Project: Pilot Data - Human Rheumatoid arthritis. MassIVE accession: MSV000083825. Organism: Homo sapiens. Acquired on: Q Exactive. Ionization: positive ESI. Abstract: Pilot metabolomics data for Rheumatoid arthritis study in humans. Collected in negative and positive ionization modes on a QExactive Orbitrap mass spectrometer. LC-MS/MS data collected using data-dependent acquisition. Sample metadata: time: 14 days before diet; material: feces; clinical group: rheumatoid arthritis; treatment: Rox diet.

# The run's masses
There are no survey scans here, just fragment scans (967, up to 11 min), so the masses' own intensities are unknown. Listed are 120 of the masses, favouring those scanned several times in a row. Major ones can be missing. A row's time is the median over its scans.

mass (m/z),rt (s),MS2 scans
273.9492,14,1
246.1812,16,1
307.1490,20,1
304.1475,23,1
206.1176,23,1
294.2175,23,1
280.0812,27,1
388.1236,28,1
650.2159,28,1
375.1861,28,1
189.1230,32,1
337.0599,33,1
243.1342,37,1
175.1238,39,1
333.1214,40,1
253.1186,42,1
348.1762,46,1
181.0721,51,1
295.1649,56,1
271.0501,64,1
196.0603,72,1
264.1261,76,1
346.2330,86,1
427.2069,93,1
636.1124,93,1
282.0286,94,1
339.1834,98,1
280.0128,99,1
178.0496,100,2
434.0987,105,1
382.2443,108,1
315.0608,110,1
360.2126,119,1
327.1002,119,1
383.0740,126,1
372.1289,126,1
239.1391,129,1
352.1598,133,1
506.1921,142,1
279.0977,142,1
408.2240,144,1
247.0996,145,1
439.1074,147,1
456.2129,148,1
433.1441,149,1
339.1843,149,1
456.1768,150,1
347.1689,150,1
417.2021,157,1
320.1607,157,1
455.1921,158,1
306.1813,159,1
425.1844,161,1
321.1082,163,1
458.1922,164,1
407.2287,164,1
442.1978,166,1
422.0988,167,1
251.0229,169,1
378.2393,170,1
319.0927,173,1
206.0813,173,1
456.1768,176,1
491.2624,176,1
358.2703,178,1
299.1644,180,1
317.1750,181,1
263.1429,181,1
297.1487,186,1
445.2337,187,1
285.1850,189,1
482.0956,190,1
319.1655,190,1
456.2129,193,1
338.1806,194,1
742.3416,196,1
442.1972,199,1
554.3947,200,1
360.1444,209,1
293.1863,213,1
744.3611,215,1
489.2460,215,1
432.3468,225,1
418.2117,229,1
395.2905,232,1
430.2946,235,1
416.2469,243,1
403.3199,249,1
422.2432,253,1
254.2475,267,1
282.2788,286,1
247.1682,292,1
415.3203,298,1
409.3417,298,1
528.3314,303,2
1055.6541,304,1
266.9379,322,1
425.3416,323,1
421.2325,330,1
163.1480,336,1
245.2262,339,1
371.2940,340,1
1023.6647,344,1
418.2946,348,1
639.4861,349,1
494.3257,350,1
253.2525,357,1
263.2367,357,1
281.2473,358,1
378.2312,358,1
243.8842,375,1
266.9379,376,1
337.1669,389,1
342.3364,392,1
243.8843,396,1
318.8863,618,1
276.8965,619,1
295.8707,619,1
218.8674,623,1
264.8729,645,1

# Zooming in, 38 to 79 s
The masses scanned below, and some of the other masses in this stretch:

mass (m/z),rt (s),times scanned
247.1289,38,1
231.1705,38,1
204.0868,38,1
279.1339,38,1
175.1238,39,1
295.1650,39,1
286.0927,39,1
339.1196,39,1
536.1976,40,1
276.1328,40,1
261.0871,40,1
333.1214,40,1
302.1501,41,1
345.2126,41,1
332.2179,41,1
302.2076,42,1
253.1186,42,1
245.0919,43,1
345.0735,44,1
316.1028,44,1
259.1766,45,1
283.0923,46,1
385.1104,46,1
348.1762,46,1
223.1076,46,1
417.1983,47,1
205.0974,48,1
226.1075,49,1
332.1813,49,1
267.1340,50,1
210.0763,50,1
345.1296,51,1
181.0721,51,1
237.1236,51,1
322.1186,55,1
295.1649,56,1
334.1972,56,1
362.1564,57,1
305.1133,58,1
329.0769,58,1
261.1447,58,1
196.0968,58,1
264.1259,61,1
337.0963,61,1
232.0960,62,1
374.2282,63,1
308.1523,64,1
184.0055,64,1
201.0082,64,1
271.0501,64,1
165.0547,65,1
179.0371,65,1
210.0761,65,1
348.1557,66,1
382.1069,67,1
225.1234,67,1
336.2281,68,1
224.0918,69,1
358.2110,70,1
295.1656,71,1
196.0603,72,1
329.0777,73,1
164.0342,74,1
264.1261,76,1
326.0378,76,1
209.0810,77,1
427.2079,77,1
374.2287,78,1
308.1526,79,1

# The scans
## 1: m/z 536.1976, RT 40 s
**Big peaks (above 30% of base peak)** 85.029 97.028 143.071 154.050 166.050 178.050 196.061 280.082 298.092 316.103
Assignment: Level 4: C22H34NO14+.
Fragment ions: m/z 316.103 C13H18NO8+; m/z 298.092 C13H16NO7+; m/z 280.082 C13H14NO6+; m/z 196.061 C9H10NO4+; m/z 178.050 C9H8NO3+; m/z 166.050 C8H8NO3+; m/z 154.050 C7H8NO3+; m/z 143.071 C7H11O3+; m/z 97.028 C5H5O2+; m/z 85.029 C4H5O2+

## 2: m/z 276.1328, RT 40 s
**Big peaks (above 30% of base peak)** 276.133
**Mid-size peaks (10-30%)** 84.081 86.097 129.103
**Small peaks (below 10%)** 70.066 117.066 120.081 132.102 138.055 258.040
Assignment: By mass alone: 138.055 C7H8NO2+, 132.102 C6H14NO2+, 129.103 C6H13N2O+, 120.081 C8H10N+, 117.066 C4H9N2O2+, 86.097 C5H12N+, 84.081 C5H10N+, 70.066 C4H8N+.

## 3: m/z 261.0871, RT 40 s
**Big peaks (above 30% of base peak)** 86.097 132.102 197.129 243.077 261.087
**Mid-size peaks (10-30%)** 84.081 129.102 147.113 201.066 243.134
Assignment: Best ion formula, uncertain: C13H13N2O4+. This spectrum alone may not be enough to confirm it.

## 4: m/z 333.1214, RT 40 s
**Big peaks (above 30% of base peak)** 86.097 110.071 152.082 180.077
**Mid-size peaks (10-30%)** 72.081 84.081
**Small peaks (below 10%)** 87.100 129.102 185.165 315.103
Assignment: By mass alone: 152.082 C7H10N3O+, 129.102 C6H13N2O+, 110.071 C5H8N3+, 86.097 C5H12N+, 84.081 C5H10N+, 72.081 C4H10N+. Formula candidates: C15H18ClN6O+, score 0.11.

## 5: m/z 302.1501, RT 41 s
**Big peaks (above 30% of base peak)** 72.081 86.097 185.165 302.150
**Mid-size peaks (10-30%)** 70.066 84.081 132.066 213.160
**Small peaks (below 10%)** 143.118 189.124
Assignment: By mass alone: 143.118 C7H15N2O+, 132.066 C5H10NO3+, 86.097 C5H12N+, 84.081 C5H10N+, 72.081 C4H10N+, 70.066 C4H8N+.

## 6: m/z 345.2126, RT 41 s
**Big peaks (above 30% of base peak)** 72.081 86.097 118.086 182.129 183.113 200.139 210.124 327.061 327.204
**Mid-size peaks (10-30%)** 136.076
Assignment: [M+H]+ of C15H28N4O5; a weak lead is Gln-Val-Val, CC(C)C(NC(=O)C(NC(=O)C(N)CCC(N)=O)C(C)C)C(=O)O or something close to it.
Chance of each structure for C15H28N4O5 [M+H]+: Gln-Val-Val, CC(C)C(NC(=O)C(NC(=O)C(N)CCC(N)=O)C(C)C)C(=O)O 0.39; none of these 0.61
Fragment ions: m/z 327.204 C15H27N4O4+ (H2O lost); m/z 210.124 C10H16N3O2+ (C5H13NO3 lost); m/z 200.139 C9H18N3O2+ (C6H11NO3 lost); m/z 183.113 C9H15N2O2+ (C6H14N2O3 lost); m/z 182.129 C9H16N3O+ (C6H13NO4 lost); m/z 136.076 C8H10NO+; m/z 118.086 C5H12NO2+; m/z 86.097 C5H12N+; m/z 72.081 C4H10N+

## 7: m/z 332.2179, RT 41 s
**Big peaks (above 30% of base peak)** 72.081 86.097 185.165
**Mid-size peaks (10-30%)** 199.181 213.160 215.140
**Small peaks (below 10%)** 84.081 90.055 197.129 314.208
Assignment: Ion C15H30N3O5+, likely [M+H]+ of C15H29N3O5; structure open.
Chance of each structure for C15H29N3O5 [M+H]+: Ile-Ile-Ser, CCC(C)C(N)C(=O)NC(C(=O)NC(CO)C(=O)O)C(C)CC 0.09; Ile-Leu-Ser, CCC(C)C(N)C(=O)NC(CC(C)C)C(=O)NC(CO)C(=O)O 0.08; Leu-Ile-Ser, CCC(C)C(NC(=O)C(N)CC(C)C)C(=O)NC(CO)C(=O)O 0.07; Leu-Leu-Ser, CC(C)CC(N)C(=O)NC(CC(C)C)C(=O)NC(CO)C(=O)O 0.05; none of these 0.71
Fragment ions: m/z 314.208 C15H28N3O4+ (H2O lost); m/z 215.140 C10H19N2O3+ (C5H11NO2 lost); m/z 213.160 C11H21N2O2+ (C4H9NO3 lost); m/z 199.181 C11H23N2O+ (C4H7NO4 lost); m/z 197.129 C10H17N2O2+ (C5H13NO3 lost); m/z 185.165 C10H21N2O+ (C5H9NO4 lost); m/z 90.055 C3H8NO2+; m/z 86.097 C5H12N+; m/z 84.081 C5H10N+; m/z 72.081 C4H10N+

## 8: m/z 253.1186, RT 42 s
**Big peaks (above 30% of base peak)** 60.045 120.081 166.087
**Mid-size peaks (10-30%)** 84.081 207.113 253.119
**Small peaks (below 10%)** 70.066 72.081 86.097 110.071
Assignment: [M+H]+, C12H16N2O4, NC(CO)C(=O)NC(Cc1ccccc1)C(=O)O, Ser-phe [level 2].
Fragment ions: m/z 253.119 C12H17N2O4+ (precursor); m/z 207.113 C11H15N2O2+ (CH2O2 lost); m/z 166.087 C9H12NO2+ from *NC(Cc1ccccc1)C(=O)O; m/z 120.081 C8H10N+ phenylalanine immonium; m/z 86.097 C5H12N+ (C7H5NO4 lost); m/z 84.081 C5H10N+ (C7H7NO4 lost); m/z 72.081 C4H10N+ (C8H7NO4 lost); m/z 70.066 C4H8N+ (C8H9NO4 lost); m/z 60.045 C2H6NO+ (C10H11NO3 lost)

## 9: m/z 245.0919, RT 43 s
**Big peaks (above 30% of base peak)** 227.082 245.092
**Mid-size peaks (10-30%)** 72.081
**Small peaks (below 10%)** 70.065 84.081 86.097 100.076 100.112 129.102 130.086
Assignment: Best ion formula, uncertain: C13H13N2O3+.
Fragment ions: m/z 245.092 C13H13N2O3+ (precursor); m/z 227.082 C13H11N2O2+ (H2O lost); m/z 70.065 C4H8N+ (C9H5NO3 lost)

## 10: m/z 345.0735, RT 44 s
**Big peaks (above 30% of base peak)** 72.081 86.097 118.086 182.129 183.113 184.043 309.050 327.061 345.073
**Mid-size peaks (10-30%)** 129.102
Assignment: By mass alone: 129.102 C6H13N2O+, 118.086 C5H12NO2+, 86.097 C5H12N+, 72.081 C4H10N+.

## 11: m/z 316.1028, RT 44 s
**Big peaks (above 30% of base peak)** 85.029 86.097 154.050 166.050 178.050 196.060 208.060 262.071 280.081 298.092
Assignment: Ion C13H18NO8+, likely [M+H]+ of C13H17NO8; structure open.
Fragment ions: m/z 298.092 C13H16NO7+ (H2O lost); m/z 280.081 C13H14NO6+ (2 H2O lost); m/z 262.071 C13H12NO5+ (3 H2O lost); m/z 208.060 C10H10NO4+ (C3H8O4 lost); m/z 196.060 C9H10NO4+ (C4H8O4 lost); m/z 178.050 C9H8NO3+ (C4H10O5 lost); m/z 166.050 C8H8NO3+ (C5H10O5 lost); m/z 154.050 C7H8NO3+ (C6H10O5 lost); m/z 86.097 C5H12N+; m/z 85.029 C4H5O2+

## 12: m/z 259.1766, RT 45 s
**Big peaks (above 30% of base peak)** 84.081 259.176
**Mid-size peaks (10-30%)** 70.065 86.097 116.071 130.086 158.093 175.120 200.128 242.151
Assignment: [M+H]+ of C11H22N4O3; a weak lead is Arg-C5:0, CCCCC(=O)NC(CCCNC(=N)N)C(=O)O or something close to it. This structure is predicted, not taken from a compound database.
Fragment ions: m/z 259.176 C11H23N4O3+ (precursor); m/z 242.151 C11H20N3O3+ (NH3 lost); m/z 200.128 C10H18NO3+ (CH5N3 lost); m/z 175.120 C6H15N4O2+ (C5H8O lost); m/z 158.093 C6H12N3O2+ (C5H11NO lost); m/z 130.086 C6H12NO2+ (C5H11N3O lost); m/z 116.071 C5H10NO2+ (C6H13N3O lost); m/z 86.097 C5H12N+ (C6H11N3O3 lost); m/z 84.081 C5H10N+ (C6H13N3O3 lost); m/z 70.065 C4H8N+ (C7H15N3O3 lost)

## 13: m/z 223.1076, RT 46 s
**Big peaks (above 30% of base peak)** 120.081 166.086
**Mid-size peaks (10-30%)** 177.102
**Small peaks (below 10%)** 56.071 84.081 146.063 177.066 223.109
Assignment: Glycyl-phenylalanine, NCC(=O)NC(Cc1ccccc1)C(=O)O or a close isomer (C11H14N2O3, [M+H]+).
Fragment ions: m/z 223.109 C11H15N2O3+ (precursor); m/z 177.102 C10H13N2O+ (CH2O2 lost); m/z 177.066 C9H9N2O2+ (C2H6O lost); m/z 166.086 C9H12NO2+ (C2H3NO lost); m/z 120.081 C8H10N+ (C3H5NO3 lost); m/z 84.081 C5H10N+ (C6H5NO3 lost)

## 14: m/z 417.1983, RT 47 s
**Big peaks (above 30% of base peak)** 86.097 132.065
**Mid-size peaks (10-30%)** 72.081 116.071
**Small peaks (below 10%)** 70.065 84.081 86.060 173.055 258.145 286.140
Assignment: Ion C17H29N4O8+, likely [M+H]+ of C17H28N4O8; structure open. Likely class: Carboxylic acids and derivatives.
Chance of each structure for C17H28N4O8 [M+H]+: CCC(C)C(NC(=O)C(CC(=O)O)NC(=O)CN)C(=O)N1CC(O)CC1C(=O)O (in silico) 0.15; CC(C)CC(NC(=O)C(CC(=O)O)NC(=O)CN)C(=O)N1CC(O)CC1C(=O)O (in silico) 0.04; none of these 0.81
Fragment ions: m/z 286.140 C12H20N3O5+ (C5H9NO3 lost); m/z 258.145 C11H20N3O4+ (C6H9NO4 lost); m/z 173.055 C6H9N2O4+; m/z 132.065 C5H10NO3+; m/z 116.071 C5H10NO2+; m/z 86.097 C5H12N+; m/z 86.060 C4H8NO+; m/z 84.081 C5H10N+; m/z 72.081 C4H10N+; m/z 70.065 C4H8N+

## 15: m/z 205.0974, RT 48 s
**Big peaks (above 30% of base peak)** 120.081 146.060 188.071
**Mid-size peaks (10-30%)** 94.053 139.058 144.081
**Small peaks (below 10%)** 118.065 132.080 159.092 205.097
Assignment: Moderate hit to Tryptophan, NC(Cc1c[nH]c2ccccc12)C(=O)O; C11H12N2O2 as [M+H]+. The formula is firmer than the structure. The spectrum does not separate it from O=C(O)CNCc1c[nH]c2ccccc12.
Fragment ions: m/z 205.097 C11H13N2O2+ (precursor); m/z 188.071 C11H10NO2+ (NH3 lost); m/z 159.092 C10H11N2+ (CH2O2 lost); m/z 146.060 C9H8NO+ (C2H5NO lost); m/z 144.081 C10H10N+ (CH3NO2 lost); m/z 132.080 C9H10N+ (C2H3NO2 lost); m/z 118.065 C8H8N+ (C3H5NO2 lost)

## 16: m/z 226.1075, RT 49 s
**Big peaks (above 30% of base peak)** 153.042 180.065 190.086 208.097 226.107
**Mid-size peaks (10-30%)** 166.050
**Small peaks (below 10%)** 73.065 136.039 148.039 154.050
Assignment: Level 3: related to the [M+H]+ ion of a known compound, O=C(O)c1ccc(O)c(NCC(O)CO)c1, with +CH2 -O (-1.9793 Da). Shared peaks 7, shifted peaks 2. Ion C11H16NO4+, neutral C11H15NO4. The formula is firmer than the structure.
Fragment ions: m/z 226.107 C11H16NO4+ (precursor); m/z 208.097 C11H14NO3+ (H2O lost); m/z 190.086 C11H12NO2+ (2 H2O lost); m/z 180.065 C9H10NO3+ (C2H6O lost); m/z 166.050 C8H8NO3+ (C3H8O lost); m/z 154.050 C7H8NO3+ (C4H8O lost); m/z 153.042 C7H7NO3+•; m/z 148.039 C8H6NO2+; m/z 136.039 C7H6NO2+ (C4H10O2 lost)

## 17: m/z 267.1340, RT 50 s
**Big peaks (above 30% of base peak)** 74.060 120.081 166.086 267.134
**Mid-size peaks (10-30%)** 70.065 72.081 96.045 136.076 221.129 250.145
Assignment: H-Thr-Phe-OH, C13H18N2O4, [M+H]+, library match (level 2). SMILES CC(O)C(N)C(=O)NC(Cc1ccccc1)C(=O)O.
Fragment ions: m/z 267.134 C13H19N2O4+ (precursor); m/z 221.129 C12H17N2O2+ (CH2O2 lost); m/z 166.086 C9H12NO2+ from *NC(Cc1ccccc1)C(=O)O; m/z 136.076 C8H10NO+ (C5H9NO3 lost); m/z 120.081 C8H10N+ phenylalanine immonium; m/z 96.045 C5H6NO+ (C8H13NO3 lost); m/z 74.060 C3H8NO+ (C10H11NO3 lost); m/z 72.081 C4H10N+ (C9H9NO4 lost); m/z 70.065 C4H8N+ (C9H11NO4 lost)

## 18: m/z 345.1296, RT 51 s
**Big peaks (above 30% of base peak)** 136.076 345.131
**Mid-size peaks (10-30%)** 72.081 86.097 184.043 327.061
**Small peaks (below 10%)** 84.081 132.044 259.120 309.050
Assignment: By mass alone: 136.076 C8H10NO+, 86.097 C5H12N+, 84.081 C5H10N+, 72.081 C4H10N+.

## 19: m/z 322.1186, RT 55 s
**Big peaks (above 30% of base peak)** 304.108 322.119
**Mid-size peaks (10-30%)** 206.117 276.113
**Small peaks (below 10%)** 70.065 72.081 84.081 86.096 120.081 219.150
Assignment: Ion C18H16N3O3+, likely [M+H]+ of C18H15N3O3; structure open.
Chance of each structure for C18H15N3O3 [M+H]+: Brevianamide M, O=C1NC(O)c2nc3ccccc3c(=O)n2C1Cc1ccccc1 0.50; O=C1C2=C(C3=NCCc4c[nH]c1c43)C1(C=CC(=O)C3OC31)CCN2 (in silico) 0.05; none of these 0.45
Fragment ions: m/z 322.119 C18H16N3O3+ (precursor); m/z 304.108 C18H14N3O2+ (H2O lost); m/z 276.113 C17H14N3O+ (CH2O2 lost); m/z 120.081 C8H10N+; m/z 70.065 C4H8N+

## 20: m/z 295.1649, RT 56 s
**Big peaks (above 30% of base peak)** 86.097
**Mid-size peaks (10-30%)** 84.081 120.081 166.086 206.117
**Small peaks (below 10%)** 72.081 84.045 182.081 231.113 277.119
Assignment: [M+H]+ of C15H22N2O4; a weak lead is H-Leu-Tyr-OH, CC(C)CC(N)C(=O)NC(Cc1ccc(O)cc1)C(=O)O or something close to it.
Fragment ions: m/z 231.113 C13H15N2O2+; m/z 206.117 C12H16NO2+ (C3H7NO2 lost); m/z 182.081 C9H12NO3+ (C6H11NO lost); m/z 166.086 C9H12NO2+ (C6H11NO2 lost); m/z 120.081 C8H10N+ (C7H13NO4 lost); m/z 86.097 C5H12N+; m/z 84.081 C5H10N+; m/z 84.045 C4H6NO+; m/z 72.081 C4H10N+

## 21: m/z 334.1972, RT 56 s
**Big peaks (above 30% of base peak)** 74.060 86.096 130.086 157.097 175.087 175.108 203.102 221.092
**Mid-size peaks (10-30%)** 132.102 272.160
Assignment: [M+H]+ of C14H27N3O6; a weak lead is Thr-Thr-Leu, CC(C)CC(NC(=O)C(NC(=O)C(N)C(C)O)C(C)O)C(=O)O or something close to it.
Chance of each structure for C14H27N3O6 [M+H]+: Thr-Thr-Leu, CC(C)CC(NC(=O)C(NC(=O)C(N)C(C)O)C(C)O)C(=O)O 0.19; Thr-Thr-Ile, CCC(C)C(NC(=O)C(NC(=O)C(N)C(C)O)C(C)O)C(=O)O 0.07; none of these 0.74
Fragment ions: m/z 272.160 C12H22N3O4+ (C2H6O2 lost); m/z 221.092 C11H13N2O3+; m/z 203.102 C8H15N2O4+ (C6H13NO2 lost); m/z 175.108 C7H15N2O3+ (C7H13NO3 lost); m/z 175.087 C10H11N2O+; m/z 157.097 C7H13N2O2+ (C7H15NO4 lost); m/z 132.102 C6H14NO2+; m/z 130.086 C6H12NO2+; m/z 86.096 C5H12N+; m/z 74.060 C3H8NO+

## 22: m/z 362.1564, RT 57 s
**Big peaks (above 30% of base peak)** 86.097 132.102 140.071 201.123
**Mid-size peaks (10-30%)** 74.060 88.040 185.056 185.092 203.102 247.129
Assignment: Ion C14H24N3O8+, likely [M+H]+ of C14H23N3O8; structure open.
Chance of each structure for C14H23N3O8 [M+H]+: Asp-Asp-Leu, CC(C)CC(NC(=O)C(CC(=O)O)NC(=O)C(N)CC(=O)O)C(=O)O 0.08; Asp-Asp-Ile, CCC(C)C(NC(=O)C(CC(=O)O)NC(=O)C(N)CC(=O)O)C(=O)O 0.07; none of these 0.85
Fragment ions: m/z 247.129 C10H19N2O5+ (C4H5NO3 lost); m/z 203.102 C8H15N2O4+ (C6H9NO4 lost); m/z 201.123 C9H17N2O3+ (C5H7NO5 lost); m/z 185.092 C8H13N2O3+ (C6H11NO5 lost); m/z 185.056 C7H9N2O4+ (C7H15NO4 lost); m/z 140.071 C7H10NO2+; m/z 132.102 C6H14NO2+; m/z 88.040 C3H6NO2+; m/z 86.097 C5H12N+; m/z 74.060 C3H8NO+

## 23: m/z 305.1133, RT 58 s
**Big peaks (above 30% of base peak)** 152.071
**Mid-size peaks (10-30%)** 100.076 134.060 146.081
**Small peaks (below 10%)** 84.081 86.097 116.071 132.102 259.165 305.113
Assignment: Ion C15H17N2O5+, likely [M+H]+ of C15H16N2O5; structure open.
Fragment ions: m/z 305.113 C15H17N2O5+ (precursor); m/z 152.071 C8H10NO2+ (C7H7NO3 lost); m/z 146.081 C6H12NO3+ (C9H5NO2 lost); m/z 134.060 C8H8NO+ (C7H9NO4 lost); m/z 100.076 C5H10NO+; m/z 84.081 C5H10N+

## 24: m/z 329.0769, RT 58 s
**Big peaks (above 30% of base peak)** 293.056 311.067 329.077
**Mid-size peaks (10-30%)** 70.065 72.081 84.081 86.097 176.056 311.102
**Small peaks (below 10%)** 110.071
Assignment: Ion C16H13N2O6+, likely [M+H]+ of C16H12N2O6; structure open.
Chance of each structure for C16H12N2O6 [M+H]+: Actinocin, Cc1c2oc3c(C)ccc(C(=O)O)c3nc-2c(C(=O)O)c(N)c1=O 0.21; O=C(O)c1cc(N=CC=Nc2ccc(O)c(C(=O)O)c2)ccc1O 0.11; O=C(O)c1cccc(N=CC=Nc2cccc(C(=O)O)c2O)c1O 0.07; O=C(O)c1cc(C=NN=Cc2ccc(O)c(C(=O)O)c2)ccc1O 0.06; none of these 0.55
Fragment ions: m/z 329.077 C16H13N2O6+ (precursor); m/z 311.067 C16H11N2O5+ (H2O lost); m/z 293.056 C16H9N2O4+ (2 H2O lost)

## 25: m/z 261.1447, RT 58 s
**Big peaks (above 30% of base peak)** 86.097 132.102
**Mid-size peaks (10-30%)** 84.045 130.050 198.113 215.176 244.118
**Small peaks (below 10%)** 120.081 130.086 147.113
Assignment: C11H20N2O5, [M+H]+: gamma-Glutamylleucine or an isomer (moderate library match). CC(C)CC(N=C(O)CCC(N)C(=O)O)C(=O)O.
Fragment ions: m/z 244.118 C11H18NO5+ (NH3 lost); m/z 198.113 C10H16NO3+ (CH5NO2 lost); m/z 132.102 C6H14NO2+ (C5H7NO3 lost); m/z 130.050 C5H8NO3+ (C6H13NO2 lost); m/z 86.097 C5H12N+ (C6H9NO5 lost); m/z 84.045 C4H6NO+ (C7H15NO4 lost)

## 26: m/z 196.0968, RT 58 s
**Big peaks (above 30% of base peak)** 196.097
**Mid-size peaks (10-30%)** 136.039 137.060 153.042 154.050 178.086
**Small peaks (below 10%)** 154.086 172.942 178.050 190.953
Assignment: Ion C10H14NO3+, likely [M+H]+ of C10H13NO3; structure open.
Fragment ions: m/z 196.097 C10H14NO3+ (precursor); m/z 178.086 C10H12NO2+ (H2O lost); m/z 154.086 C8H12NO2+ (C2H2O lost); m/z 154.050 C7H8NO3+ (C3H6 lost); m/z 153.042 C7H7NO3+•; m/z 137.060 C8H9O2+ (C2H5NO lost); m/z 136.039 C7H6NO2+ (C3H8O lost)

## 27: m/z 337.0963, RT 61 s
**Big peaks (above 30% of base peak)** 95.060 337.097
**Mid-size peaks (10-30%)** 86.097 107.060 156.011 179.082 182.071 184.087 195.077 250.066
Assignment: Best ion formula, uncertain: C14H17N4O4S+.
Fragment ions: m/z 337.097 C14H17N4O4S+ (precursor); m/z 195.077 C9H11N2O3+ (C5H6N2OS lost); m/z 184.087 C11H10N3+ (C3H7NO4S lost); m/z 182.071 C11H8N3+ (C3H9NO4S lost); m/z 179.082 C9H11N2O2+ (C5H6N2O2S lost); m/z 156.011 C6H6NO2S+ (C8H11N3O2 lost); m/z 107.060 C6H7N2+; m/z 95.060 C5H7N2+; m/z 86.097 C5H12N+

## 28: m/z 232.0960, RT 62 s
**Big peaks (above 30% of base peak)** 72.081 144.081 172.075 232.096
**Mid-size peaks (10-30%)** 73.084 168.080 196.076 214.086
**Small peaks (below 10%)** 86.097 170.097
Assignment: Composition C13H14NO3+; not identified further.
Chance of each structure for C13H13NO3 [M+H]+: 2-(1,3,4,9-tetrahydropyrano[3,4-b]indol-1-yl)acetic acid, O=C(O)CC1OCCc2c1[nH]c1ccccc21 0.24; 5-(1H-indol-3-yl)-2-oxopentanoic acid, O=C(O)C(=O)CCCc1c[nH]c2ccccc12 0.04; none of these 0.72
Fragment ions: m/z 232.096 C13H14NO3+ (precursor); m/z 214.086 C13H12NO2+ (H2O lost); m/z 196.076 C13H10NO+ (2 H2O lost); m/z 172.075 C11H10NO+ (C2H4O2 lost); m/z 170.097 C12H12N+ (CH2O3 lost); m/z 168.080 C12H10N+ (CH2O2 + H2O lost); m/z 144.081 C10H10N+ (C3H4O3 lost)

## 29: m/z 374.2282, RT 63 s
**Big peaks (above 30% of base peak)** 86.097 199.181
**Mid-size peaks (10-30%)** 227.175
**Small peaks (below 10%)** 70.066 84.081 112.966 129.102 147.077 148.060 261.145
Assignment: [M+H]+ of C17H31N3O6; a weak lead is Ile-Ile-Glu, CCC(C)C(N)C(=O)NC(C(=O)NC(CCC(=O)O)C(=O)O)C(C)CC or something close to it.
Chance of each structure for C17H31N3O6 [M+H]+: Ile-Ile-Glu, CCC(C)C(N)C(=O)NC(C(=O)NC(CCC(=O)O)C(=O)O)C(C)CC 0.14; Leu-Leu-Glu, CC(C)CC(N)C(=O)NC(CC(C)C)C(=O)NC(CCC(=O)O)C(=O)O 0.10; Ile-Leu-Glu, CCC(C)C(N)C(=O)NC(CC(C)C)C(=O)NC(CCC(=O)O)C(=O)O 0.07; Leu-Ile-Glu, CCC(C)C(NC(=O)C(N)CC(C)C)C(=O)NC(CCC(=O)O)C(=O)O 0.05; none of these 0.64
Fragment ions: m/z 261.145 C11H21N2O5+ (C6H11NO lost); m/z 227.175 C12H23N2O2+ (C5H9NO4 lost); m/z 199.181 C11H23N2O+ (C6H9NO5 lost); m/z 148.060 C5H10NO4+; m/z 129.102 C6H13N2O+; m/z 86.097 C5H12N+; m/z 84.081 C5H10N+; m/z 70.066 C4H8N+

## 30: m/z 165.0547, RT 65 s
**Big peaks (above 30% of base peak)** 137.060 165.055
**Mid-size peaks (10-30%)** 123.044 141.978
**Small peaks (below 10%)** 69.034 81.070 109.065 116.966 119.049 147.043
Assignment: Composition C9H9O3+; not identified further.
Fragment ions: m/z 165.055 C9H9O3+ (precursor); m/z 137.060 C8H9O2+ (CO lost); m/z 123.044 C7H7O2+ (C2H2O lost); m/z 109.065 C7H9O+ (C2O2 lost)

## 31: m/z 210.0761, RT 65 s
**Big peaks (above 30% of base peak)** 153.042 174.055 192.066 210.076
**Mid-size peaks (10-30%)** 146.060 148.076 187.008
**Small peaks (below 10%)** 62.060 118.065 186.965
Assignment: Ion C10H12NO4+, likely [M+H]+ of C10H11NO4; structure open.
Chance of each structure for C10H11NO4 [M+H]+: CC(=O)CNc1cc(C(=O)O)ccc1O 0.24; none of these 0.76
Fragment ions: m/z 210.076 C10H12NO4+ (precursor); m/z 192.066 C10H10NO3+ (H2O lost); m/z 174.055 C10H8NO2+ (2 H2O lost); m/z 153.042 C7H7NO3+•; m/z 148.076 C9H10NO+ (CH2O3 lost); m/z 146.060 C9H8NO+ (CH2O2 + H2O lost); m/z 118.065 C8H8N+ (C2H4O4 lost); m/z 62.060 C2H8NO+ (C8H4O3 lost)

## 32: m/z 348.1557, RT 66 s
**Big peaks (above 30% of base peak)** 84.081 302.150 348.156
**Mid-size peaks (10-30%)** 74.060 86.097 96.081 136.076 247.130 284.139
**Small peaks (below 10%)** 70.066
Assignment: Precursor loses CH2O2 to 302.150, CH2O2 + H2O to 284.139. Formula candidates: C17H22N3O5+, score 0.87. Top candidate: [M+H]+ of C17H21N3O5. Assuming C17H22N3O5+: assigned ions: 302.150 C16H20N3O3+, 284.139 C16H18N3O2+, 136.076 C8H10NO+, 96.081 C6H10N+, 86.097 C5H12N+, 84.081 C5H10N+, 74.060 C3H8NO+, 70.066 C4H8N+.

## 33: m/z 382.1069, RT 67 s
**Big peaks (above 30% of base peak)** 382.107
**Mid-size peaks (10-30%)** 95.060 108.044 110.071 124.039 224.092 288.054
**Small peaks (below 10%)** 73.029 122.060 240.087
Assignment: Ion C16H20N3O6S+, likely [M+H]+ of C16H19N3O6S; structure open. Likely class: Benzene and substituted derivatives.
Chance of each structure for C16H19N3O6S [M+H]+: O=S(=O)(Nc1ccccn1)c1ccc(NC2OCC(O)C(O)C2O)cc1 (in silico) 0.22; O=S(=O)(Nc1ccccn1)c1ccc(N=CC(O)C(O)C(O)CO)cc1 0.05; none of these 0.73
Fragment ions: m/z 382.107 C16H20N3O6S+ (precursor); m/z 288.054 C11H14NO6S+ (C5H6N2 lost); m/z 240.087 C11H14NO5+ (C5H6N2OS lost); m/z 224.092 C11H14NO4+ (C5H6N2O2S lost); m/z 124.039 C6H6NO2+; m/z 122.060 C7H8NO+; m/z 110.071 C5H8N3+; m/z 108.044 C6H6NO+; m/z 95.060 C5H7N2+; m/z 73.029 C3H5O2+

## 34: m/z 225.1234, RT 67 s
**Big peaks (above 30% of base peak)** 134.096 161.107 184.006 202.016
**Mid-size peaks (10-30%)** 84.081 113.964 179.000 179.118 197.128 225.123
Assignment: Best ion formula, uncertain: C11H17N2O3+. This spectrum alone may not be enough to confirm it.
Chance of each structure for C11H16N2O3 [M+H]+: 2-amino-6-(2-formylpyrrol-1-yl)hexanoic acid, NC(CCCCn1cccc1C=O)C(=O)O 0.33; none of these 0.67
Fragment ions: m/z 225.123 C11H17N2O3+ (precursor); m/z 197.128 C10H17N2O2+ (CO lost); m/z 179.118 C10H15N2O+ (CH2O2 lost); m/z 161.107 C10H13N2+ (CH2O2 + H2O lost); m/z 134.096 C9H12N+ (C2H5NO3 lost); m/z 84.081 C5H10N+ (C6H7NO3 lost)

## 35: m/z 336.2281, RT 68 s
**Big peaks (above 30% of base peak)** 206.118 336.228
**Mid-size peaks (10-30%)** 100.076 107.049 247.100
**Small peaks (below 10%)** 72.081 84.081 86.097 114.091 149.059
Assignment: Ion C18H30N3O3+, likely [M+H]+ of C18H29N3O3; structure open. Likely class: Phenols.
Chance of each structure for C18H29N3O3 [M+H]+: CC(=O)NCCCCNCCCNC(=O)CCc1ccc(O)cc1 (in silico) 0.20; CC(=O)NCCCNCCCCNC(=O)CCc1ccc(O)cc1 (in silico) 0.03; none of these 0.77
Fragment ions: m/z 336.228 C18H30N3O3+ (precursor); m/z 206.118 C12H16NO2+ (C6H14N2O lost); m/z 149.059 C9H9O2+ (C9H21N3O lost); m/z 114.091 C6H12NO+; m/z 107.049 C7H7O+; m/z 100.076 C5H10NO+; m/z 86.097 C5H12N+; m/z 84.081 C5H10N+

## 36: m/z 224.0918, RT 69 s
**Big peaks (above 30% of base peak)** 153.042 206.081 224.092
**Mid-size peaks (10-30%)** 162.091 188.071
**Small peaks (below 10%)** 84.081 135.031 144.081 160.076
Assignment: Composition C11H14NO4+; not identified further.
Fragment ions: m/z 224.092 C11H14NO4+ (precursor); m/z 206.081 C11H12NO3+ (H2O lost); m/z 188.071 C11H10NO2+ (2 H2O lost); m/z 162.091 C10H12NO+ (CH2O3 lost); m/z 160.076 C10H10NO+ (CH2O2 + H2O lost); m/z 153.042 C7H7NO3+•; m/z 144.081 C10H10N+ (CH4O4 lost); m/z 84.081 C5H10N+ (C6H4O4 lost)

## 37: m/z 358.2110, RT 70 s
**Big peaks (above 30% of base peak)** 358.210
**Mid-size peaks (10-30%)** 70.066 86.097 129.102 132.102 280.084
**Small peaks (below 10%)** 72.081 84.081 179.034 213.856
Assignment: Comes out with scan 35, and together they fit one molecule, C18H29N3O3, as [M+H]+ there and [M+Na]+ here. The ion is then C18H29N3NaO3+.
Fragment ions: m/z 358.210 C18H29N3NaO3+ (precursor); m/z 132.102 C6H14NO2+; m/z 129.102 C6H13N2O+; m/z 86.097 C5H12N+; m/z 84.081 C5H10N+; m/z 72.081 C4H10N+; m/z 70.066 C4H8N+

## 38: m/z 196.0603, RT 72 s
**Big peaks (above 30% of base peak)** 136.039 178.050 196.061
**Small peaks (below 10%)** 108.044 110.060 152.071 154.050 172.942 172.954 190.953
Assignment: Ion C9H10NO4+, likely [M+H]+ of C9H9NO4; structure open.
Fragment ions: m/z 196.061 C9H10NO4+ (precursor); m/z 178.050 C9H8NO3+ (H2O lost); m/z 154.050 C7H8NO3+ (C2H2O lost); m/z 152.071 C8H10NO2+ (CO2 lost); m/z 136.039 C7H6NO2+ (C2H4O2 lost); m/z 110.060 C6H8NO+ (C3H2O3 lost); m/z 108.044 C6H6NO+ (C3H4O3 lost)

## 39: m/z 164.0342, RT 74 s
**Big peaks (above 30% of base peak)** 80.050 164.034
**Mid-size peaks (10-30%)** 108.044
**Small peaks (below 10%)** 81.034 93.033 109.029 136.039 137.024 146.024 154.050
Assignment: Composition C8H6NO3+; not identified further.
Fragment ions: m/z 164.034 C8H6NO3+ (precursor); m/z 137.024 C7H5O3+ (HCN lost); m/z 136.039 C7H6NO2+ (CO lost); m/z 109.029 C6H5O2+ (C2HNO lost); m/z 108.044 C6H6NO+ (C2O2 lost); m/z 81.034 C5H5O+ (C3HNO2 lost); m/z 80.050 C5H6N+ (C3O3 lost)

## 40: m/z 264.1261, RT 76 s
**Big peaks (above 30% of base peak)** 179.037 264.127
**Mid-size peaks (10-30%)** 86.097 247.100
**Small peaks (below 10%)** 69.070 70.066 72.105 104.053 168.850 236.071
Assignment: Likely Didesethyl Chloroquine, CC(CCCN)Nc1ccnc2cc(Cl)ccc12 (C14H18ClN3, [M+H]+).
Chance of each structure for C14H18ClN3 [M+H]+: Didesethyl Chloroquine, CC(CCCN)Nc1ccnc2cc(Cl)ccc12 0.83; none of these 0.17
Fragment ions: m/z 264.127 C14H19ClN3+ (precursor); m/z 247.100 C14H16ClN2+ (NH3 lost); m/z 179.037 C9H8ClN2+ from *Nc1ccnc2cc(Cl)ccc12; m/z 86.097 C5H12N+ from *C(C)CCCN; m/z 70.066 C4H8N+ (C10H11ClN2 lost); m/z 69.070 C5H9+ (C9H10ClN3 lost)

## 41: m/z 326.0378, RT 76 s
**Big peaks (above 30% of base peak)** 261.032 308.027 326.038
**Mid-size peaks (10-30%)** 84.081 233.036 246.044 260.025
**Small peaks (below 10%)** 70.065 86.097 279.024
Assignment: Likely Urothion, CSc1c(C(O)CO)sc2nc3nc(N)[nH]c(=O)c3nc12 (C11H11N5O3S2, [M+H]+).
Chance of each structure for C11H11N5O3S2 [M+H]+: Urothion, CSc1c(C(O)CO)sc2nc3nc(N)[nH]c(=O)c3nc12 0.74; none of these 0.26
Fragment ions: m/z 326.038 C11H12N5O3S2+ (precursor); m/z 308.027 C11H10N5O2S2+ (H2O lost); m/z 279.024 C10H9N5OS2+•; m/z 261.032 C10H7N5O2S+•; m/z 260.025 C10H6N5O2S+; m/z 246.044 C10H8N5OS+ (CH4O2S lost); m/z 233.036 C9H7N5OS+•; m/z 70.065 C4H8N+

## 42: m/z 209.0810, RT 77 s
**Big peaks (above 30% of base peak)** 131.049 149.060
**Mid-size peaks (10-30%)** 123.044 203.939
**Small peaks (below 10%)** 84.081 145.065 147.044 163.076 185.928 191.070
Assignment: Composition C11H13O4+; not identified further.
Fragment ions: m/z 191.070 C11H11O3+ (H2O lost); m/z 163.076 C10H11O2+ (CH2O2 lost); m/z 149.060 C9H9O2+ (C2H4O2 lost); m/z 147.044 C9H7O2+ (C2H6O2 lost); m/z 145.065 C10H9O+ (CH2O2 + H2O lost); m/z 131.049 C9H7O+ (C2H6O3 lost); m/z 123.044 C7H7O2+ (C4H6O2 lost)

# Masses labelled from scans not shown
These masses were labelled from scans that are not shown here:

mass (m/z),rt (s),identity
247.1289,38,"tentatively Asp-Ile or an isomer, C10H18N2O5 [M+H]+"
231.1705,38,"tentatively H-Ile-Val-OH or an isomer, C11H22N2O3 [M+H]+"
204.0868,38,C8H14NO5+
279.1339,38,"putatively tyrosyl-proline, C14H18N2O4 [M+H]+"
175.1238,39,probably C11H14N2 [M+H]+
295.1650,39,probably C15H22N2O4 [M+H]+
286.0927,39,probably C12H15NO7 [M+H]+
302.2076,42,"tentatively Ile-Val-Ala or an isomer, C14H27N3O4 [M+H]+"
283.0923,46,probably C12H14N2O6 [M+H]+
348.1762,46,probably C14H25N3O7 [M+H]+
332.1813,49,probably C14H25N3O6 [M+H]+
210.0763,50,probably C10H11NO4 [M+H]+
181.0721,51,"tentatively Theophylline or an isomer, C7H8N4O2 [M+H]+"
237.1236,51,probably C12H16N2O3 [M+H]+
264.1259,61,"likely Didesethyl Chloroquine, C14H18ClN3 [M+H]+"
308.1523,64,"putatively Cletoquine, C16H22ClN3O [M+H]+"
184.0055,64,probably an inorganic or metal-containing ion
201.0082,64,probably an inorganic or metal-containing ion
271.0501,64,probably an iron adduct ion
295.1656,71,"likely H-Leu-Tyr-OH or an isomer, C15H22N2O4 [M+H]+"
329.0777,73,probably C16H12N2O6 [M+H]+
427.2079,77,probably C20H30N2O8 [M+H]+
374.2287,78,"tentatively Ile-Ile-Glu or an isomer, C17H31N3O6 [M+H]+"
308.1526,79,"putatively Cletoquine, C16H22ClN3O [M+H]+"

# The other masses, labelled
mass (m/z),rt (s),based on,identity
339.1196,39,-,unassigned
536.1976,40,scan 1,C22H34NO14+
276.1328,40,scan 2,unassigned
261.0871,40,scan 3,tentatively C13H13N2O4+
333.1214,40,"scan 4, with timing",probably [M+K]+ of the molecule that gives 295.1650 (C15H22N2O4)
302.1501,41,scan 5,unassigned
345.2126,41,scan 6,"tentatively Gln-Val-Val or an isomer, C15H28N4O5 [M+H]+"
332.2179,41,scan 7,probably C15H29N3O5 [M+H]+
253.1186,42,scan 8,"putatively Ser-phe, C12H16N2O4 [M+H]+"
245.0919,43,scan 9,tentatively C13H13N2O3+
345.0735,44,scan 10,unassigned
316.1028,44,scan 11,probably C13H17NO8 [M+H]+
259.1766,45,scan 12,"tentatively Arg-C5:0 or an isomer, C11H22N4O3 [M+H]+"
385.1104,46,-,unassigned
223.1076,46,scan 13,"Glycyl-phenylalanine or an isomer, C11H14N2O3 [M+H]+"
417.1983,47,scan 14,probably C17H28N4O8 [M+H]+
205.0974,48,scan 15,"tentatively Tryptophan or an isomer, C11H12N2O2 [M+H]+"
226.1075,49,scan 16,probably C11H15NO4 [M+H]+
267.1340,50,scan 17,"putatively H-Thr-Phe-OH, C13H18N2O4 [M+H]+"
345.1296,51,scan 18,unassigned
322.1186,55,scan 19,probably C18H15N3O3 [M+H]+
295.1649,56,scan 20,"tentatively H-Leu-Tyr-OH or an isomer, C15H22N2O4 [M+H]+"
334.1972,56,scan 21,"tentatively Thr-Thr-Leu or an isomer, C14H27N3O6 [M+H]+"
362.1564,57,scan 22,probably C14H23N3O8 [M+H]+
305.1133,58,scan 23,probably C15H16N2O5 [M+H]+
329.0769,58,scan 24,probably C16H12N2O6 [M+H]+
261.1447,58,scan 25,"tentatively gamma-Glutamylleucine or an isomer, C11H20N2O5 [M+H]+"
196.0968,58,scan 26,probably C10H13NO3 [M+H]+
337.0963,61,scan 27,tentatively C14H17N4O4S+
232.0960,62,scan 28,C13H14NO3+
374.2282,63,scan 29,"tentatively Ile-Ile-Glu or an isomer, C17H31N3O6 [M+H]+"
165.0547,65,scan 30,C9H9O3+
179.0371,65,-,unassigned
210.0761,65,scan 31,probably C10H11NO4 [M+H]+
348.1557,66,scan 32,unassigned
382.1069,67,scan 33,probably C16H19N3O6S [M+H]+
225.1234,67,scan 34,tentatively C11H17N2O3+
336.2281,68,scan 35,probably C18H29N3O3 [M+H]+
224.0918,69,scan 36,C11H14NO4+
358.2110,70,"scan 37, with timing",probably [M+Na]+ of the molecule that gives 336.2281 (C18H29N3O3)
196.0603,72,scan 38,probably C9H9NO4 [M+H]+
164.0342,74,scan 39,C8H6NO3+
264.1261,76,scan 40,"likely Didesethyl Chloroquine, C14H18ClN3 [M+H]+"
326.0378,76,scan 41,"likely Urothion, C11H11N5O3S2 [M+H]+"
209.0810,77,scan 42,C11H13O4+

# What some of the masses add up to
- At 39 s, 2 masses probably come from one molecule, C15H22N2O4: 295.1650 [M+H]+ and 333.1214 [M+K]+.
- At 68 s, 2 masses probably come from one molecule, C18H29N3O3: 336.2281 [M+H]+ and 358.2110 [M+Na]+.